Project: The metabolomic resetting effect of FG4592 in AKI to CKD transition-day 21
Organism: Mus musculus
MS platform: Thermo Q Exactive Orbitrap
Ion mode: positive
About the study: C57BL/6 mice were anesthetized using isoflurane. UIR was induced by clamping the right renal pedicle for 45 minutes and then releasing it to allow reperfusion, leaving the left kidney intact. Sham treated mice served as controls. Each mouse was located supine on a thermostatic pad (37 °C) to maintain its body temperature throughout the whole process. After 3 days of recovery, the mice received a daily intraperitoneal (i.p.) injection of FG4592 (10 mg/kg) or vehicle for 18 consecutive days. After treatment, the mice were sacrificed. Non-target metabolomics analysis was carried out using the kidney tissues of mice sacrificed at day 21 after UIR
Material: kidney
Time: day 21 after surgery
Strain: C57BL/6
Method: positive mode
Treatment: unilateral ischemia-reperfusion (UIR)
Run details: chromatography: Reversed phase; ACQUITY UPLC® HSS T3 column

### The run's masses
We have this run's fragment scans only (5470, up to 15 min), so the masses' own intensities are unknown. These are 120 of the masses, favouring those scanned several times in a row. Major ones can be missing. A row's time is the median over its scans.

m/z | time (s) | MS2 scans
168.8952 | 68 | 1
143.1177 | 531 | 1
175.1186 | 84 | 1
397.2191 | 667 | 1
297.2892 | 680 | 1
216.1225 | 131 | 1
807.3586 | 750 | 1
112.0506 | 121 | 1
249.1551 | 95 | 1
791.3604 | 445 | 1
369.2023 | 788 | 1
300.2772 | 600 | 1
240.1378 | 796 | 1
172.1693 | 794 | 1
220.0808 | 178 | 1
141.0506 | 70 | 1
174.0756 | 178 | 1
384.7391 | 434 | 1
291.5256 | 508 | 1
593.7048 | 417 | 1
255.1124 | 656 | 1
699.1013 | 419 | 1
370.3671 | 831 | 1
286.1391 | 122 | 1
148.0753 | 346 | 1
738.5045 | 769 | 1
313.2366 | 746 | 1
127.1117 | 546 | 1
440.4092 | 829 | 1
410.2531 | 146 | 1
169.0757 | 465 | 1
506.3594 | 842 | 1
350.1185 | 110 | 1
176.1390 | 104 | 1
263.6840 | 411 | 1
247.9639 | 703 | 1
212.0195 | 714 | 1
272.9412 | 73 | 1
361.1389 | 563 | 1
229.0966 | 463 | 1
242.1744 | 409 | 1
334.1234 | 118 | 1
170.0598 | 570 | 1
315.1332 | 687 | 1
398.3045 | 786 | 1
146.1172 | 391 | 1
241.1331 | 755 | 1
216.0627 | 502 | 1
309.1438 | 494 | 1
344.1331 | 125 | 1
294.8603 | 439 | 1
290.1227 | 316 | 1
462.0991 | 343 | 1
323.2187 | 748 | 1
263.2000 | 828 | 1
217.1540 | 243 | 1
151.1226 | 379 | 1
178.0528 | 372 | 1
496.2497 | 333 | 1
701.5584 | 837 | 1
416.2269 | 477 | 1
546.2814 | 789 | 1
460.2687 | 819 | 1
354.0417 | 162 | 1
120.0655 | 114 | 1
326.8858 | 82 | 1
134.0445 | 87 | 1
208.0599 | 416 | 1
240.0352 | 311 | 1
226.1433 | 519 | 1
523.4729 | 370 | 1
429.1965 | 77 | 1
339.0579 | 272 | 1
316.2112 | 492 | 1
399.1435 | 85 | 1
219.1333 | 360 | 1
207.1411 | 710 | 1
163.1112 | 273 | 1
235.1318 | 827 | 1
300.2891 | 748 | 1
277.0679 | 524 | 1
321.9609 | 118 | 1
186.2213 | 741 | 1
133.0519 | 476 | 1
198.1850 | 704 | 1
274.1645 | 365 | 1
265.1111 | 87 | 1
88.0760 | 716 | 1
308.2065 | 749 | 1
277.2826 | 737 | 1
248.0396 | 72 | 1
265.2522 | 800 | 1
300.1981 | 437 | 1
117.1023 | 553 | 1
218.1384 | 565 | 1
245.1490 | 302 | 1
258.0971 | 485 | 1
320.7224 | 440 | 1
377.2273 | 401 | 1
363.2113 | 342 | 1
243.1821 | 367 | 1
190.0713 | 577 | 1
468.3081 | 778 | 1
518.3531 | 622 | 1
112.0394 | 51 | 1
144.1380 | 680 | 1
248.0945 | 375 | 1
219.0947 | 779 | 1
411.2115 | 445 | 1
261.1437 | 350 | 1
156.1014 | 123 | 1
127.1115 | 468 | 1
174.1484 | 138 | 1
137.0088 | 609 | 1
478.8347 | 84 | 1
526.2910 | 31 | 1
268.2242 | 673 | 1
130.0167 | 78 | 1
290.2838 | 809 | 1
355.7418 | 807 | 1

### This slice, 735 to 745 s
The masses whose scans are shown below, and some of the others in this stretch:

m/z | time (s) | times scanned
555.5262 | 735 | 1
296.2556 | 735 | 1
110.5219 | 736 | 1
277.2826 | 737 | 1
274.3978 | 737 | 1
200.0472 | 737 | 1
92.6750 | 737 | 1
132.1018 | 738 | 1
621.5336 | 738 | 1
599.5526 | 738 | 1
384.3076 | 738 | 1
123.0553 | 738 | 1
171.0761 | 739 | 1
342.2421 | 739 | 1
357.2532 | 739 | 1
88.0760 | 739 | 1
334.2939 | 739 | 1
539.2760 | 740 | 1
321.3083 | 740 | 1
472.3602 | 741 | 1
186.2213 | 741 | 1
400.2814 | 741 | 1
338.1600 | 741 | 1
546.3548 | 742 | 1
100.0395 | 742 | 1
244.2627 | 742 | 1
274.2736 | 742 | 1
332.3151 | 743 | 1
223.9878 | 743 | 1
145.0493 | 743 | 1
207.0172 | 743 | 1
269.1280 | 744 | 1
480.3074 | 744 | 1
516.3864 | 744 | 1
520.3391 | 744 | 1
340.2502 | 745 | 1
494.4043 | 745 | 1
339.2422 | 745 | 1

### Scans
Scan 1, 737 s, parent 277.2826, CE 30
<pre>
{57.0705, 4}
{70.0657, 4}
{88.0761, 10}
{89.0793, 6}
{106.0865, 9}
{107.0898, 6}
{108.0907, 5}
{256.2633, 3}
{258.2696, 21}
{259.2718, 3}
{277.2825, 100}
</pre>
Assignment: Fragments with one fitting formula: 70.0657 C4H8N+, 57.0705 C4H9+. Possible markers: 70.0657 (proline immonium). No confident formula. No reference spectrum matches.

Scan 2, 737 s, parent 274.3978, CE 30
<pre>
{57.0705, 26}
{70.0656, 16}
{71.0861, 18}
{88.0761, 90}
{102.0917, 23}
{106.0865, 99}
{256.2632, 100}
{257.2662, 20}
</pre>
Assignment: Fragments with one fitting formula: 71.0861 C5H11+, 70.0656 C4H8N+, 57.0705 C4H9+. Possible markers: 70.0656 (proline immonium). No confident formula. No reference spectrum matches. The spectrum may be mixed.

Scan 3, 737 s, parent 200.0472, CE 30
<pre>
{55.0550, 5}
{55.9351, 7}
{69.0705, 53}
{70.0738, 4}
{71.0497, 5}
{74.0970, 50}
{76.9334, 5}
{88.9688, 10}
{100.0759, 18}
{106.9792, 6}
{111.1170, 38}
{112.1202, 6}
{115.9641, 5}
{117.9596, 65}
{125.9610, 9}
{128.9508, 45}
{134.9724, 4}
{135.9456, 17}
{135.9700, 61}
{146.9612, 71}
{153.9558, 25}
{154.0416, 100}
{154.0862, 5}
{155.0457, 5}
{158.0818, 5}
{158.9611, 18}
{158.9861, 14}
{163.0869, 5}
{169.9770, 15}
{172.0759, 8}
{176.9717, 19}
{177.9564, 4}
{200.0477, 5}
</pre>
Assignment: Neutral losses: CH2O2 to 154.0416. C9H11ClNO2+; most likely C9H10ClNO2 as [M+H]+. No structure assigned. Some main peaks are unassigned, so the spectrum may be mixed. The spectrum may be mixed.

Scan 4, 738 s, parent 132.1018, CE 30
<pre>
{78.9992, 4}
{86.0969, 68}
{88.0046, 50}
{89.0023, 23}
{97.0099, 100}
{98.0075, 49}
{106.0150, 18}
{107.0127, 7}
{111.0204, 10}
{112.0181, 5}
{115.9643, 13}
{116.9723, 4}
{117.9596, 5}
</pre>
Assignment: Neutral losses: CH2O2 to 86.0969. The ion is C6H14NO2+. Some main peaks are unassigned, so the spectrum may be mixed. The spectrum may be mixed.

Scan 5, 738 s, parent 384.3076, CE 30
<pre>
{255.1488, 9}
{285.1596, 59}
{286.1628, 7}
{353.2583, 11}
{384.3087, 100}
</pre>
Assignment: The ion is C20H43NNaO4+. This ion alone may not settle the call. The spectrum may be mixed.

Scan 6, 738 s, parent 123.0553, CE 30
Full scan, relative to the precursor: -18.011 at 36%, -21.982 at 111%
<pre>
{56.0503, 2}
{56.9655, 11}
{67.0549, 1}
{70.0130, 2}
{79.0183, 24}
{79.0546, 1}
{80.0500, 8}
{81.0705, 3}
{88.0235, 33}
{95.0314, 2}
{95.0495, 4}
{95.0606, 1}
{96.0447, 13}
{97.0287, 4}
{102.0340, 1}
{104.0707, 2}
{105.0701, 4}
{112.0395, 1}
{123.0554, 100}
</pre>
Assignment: Neutral losses: HCN to 96.0447, HNCO to 80.0500. The ion is C6H7N2O+. This scan alone may not settle the call.

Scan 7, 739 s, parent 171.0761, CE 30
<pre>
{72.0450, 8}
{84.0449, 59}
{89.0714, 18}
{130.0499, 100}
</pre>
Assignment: The ion is C7H11N2O3+.

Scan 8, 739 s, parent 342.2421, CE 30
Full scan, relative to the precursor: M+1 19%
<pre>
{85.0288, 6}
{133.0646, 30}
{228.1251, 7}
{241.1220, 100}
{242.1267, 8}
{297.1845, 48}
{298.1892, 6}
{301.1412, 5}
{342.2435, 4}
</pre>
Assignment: Precursor ion composition C22H32NO2+; no structure assigned.

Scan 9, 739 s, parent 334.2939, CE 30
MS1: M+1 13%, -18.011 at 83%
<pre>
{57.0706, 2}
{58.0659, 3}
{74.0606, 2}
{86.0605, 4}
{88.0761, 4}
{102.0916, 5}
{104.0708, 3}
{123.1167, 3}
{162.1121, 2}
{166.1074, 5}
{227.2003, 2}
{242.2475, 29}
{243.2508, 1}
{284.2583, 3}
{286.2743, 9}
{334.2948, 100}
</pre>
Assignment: The ion is C18H40NO4+.

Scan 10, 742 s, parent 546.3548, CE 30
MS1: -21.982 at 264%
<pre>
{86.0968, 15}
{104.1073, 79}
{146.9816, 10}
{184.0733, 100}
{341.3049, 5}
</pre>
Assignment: Likely the lipid LPC 20:3 (C28H52NO7P, [M+H]+).

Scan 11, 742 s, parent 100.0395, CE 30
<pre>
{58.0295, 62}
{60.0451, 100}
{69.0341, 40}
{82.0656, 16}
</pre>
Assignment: Neutral losses: C2H2O to 58.0295. C4H6NO2+; most likely C4H5NO2 as [M+H]+. No structure assigned. The spectrum may be mixed.

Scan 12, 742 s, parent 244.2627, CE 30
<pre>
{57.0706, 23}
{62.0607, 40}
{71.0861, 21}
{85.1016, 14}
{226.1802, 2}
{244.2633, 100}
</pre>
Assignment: C15H34NO+; most likely C15H33NO as [M+H]+. No structure assigned.
Candidates for C15H33NO [M+H]+, with the chance of each: 2-(tridecan-2-ylamino)ethanol, CCCCCCCCCCCC(C)NCCO (0.16); not listed (0.84)

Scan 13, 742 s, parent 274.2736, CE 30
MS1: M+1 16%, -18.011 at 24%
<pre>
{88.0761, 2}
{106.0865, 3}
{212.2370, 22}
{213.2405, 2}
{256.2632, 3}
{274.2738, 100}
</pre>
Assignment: Neutral losses: H2O to 256.2632. Tentatively Lauryldiethanolamine, CCCCCCCCCCCCN(CCO)CCO or a related isomer (C16H35NO2, [M+H]+).

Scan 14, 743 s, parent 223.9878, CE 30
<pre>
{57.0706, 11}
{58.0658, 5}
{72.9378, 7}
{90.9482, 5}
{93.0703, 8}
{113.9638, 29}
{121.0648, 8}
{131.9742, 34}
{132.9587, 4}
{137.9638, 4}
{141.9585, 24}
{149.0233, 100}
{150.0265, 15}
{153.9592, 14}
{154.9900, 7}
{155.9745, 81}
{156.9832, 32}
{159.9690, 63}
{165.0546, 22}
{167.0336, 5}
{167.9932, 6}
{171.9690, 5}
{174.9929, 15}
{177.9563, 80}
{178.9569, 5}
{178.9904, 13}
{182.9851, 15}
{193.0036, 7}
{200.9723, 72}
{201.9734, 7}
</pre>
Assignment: Likely inorganic or metal-containing ion.

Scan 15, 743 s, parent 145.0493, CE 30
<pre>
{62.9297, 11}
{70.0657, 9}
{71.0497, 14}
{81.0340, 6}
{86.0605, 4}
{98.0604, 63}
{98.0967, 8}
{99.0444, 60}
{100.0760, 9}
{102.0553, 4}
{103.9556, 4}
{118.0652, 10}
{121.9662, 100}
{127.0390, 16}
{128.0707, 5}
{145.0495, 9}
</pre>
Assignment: Neutral losses: CH2O2 to 99.0444. The ion is C6H9O4+. Some main peaks are unassigned, so the spectrum may be mixed. The spectrum may be mixed.

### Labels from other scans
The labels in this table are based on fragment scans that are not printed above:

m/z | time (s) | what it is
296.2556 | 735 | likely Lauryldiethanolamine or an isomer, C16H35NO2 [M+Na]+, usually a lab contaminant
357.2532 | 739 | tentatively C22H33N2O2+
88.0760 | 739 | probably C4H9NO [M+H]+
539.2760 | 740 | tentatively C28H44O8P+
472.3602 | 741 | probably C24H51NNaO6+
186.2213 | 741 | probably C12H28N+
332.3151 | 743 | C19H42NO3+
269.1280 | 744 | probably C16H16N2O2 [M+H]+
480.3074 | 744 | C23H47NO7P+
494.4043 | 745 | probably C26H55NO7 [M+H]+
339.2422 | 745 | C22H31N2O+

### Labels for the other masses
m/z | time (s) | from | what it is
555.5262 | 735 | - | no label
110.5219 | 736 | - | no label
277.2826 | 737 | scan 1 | no label
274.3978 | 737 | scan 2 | no label
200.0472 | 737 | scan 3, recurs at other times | probably C9H10ClNO2 [M+H]+ (the spectrum may be mixed) (perhaps background, or a peak's tail)
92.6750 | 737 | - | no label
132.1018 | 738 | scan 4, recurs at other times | probably C6H14NO2+ (the spectrum may be mixed) (perhaps background, or a peak's tail)
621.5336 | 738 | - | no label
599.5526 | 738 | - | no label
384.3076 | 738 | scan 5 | probably C20H43NNaO4+ (the spectrum may be mixed)
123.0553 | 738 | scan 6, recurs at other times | probably C6H7N2O+ (perhaps background, or a peak's tail)
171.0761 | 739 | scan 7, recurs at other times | C7H11N2O3+ (perhaps background, or a peak's tail)
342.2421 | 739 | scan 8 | C22H32NO2+
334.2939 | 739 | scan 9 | C18H40NO4+
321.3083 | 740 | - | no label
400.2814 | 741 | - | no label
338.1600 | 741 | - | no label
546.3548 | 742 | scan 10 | likely LPC 20:3, C28H52NO7P [M+H]+
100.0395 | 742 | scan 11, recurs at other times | probably C4H5NO2 [M+H]+ (the spectrum may be mixed) (perhaps background, or a peak's tail)
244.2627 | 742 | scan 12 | probably C15H33NO [M+H]+
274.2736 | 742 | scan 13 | tentatively Lauryldiethanolamine or an isomer, C16H35NO2 [M+H]+, usually a lab contaminant
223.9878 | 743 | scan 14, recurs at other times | probably an inorganic or metal-containing ion (perhaps background, or a peak's tail)
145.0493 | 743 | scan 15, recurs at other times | probably C6H9O4+ (the spectrum may be mixed) (perhaps background, or a peak's tail)
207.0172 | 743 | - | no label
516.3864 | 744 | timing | probably [M+Na]+ of the molecule that gives 494.4043 (C26H55NO7)
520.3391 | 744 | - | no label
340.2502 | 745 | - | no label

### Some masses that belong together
- At 745 s, 2 masses probably come from one molecule, C26H55NO7: 494.4043 [M+H]+ and 516.3864 [M+Na]+.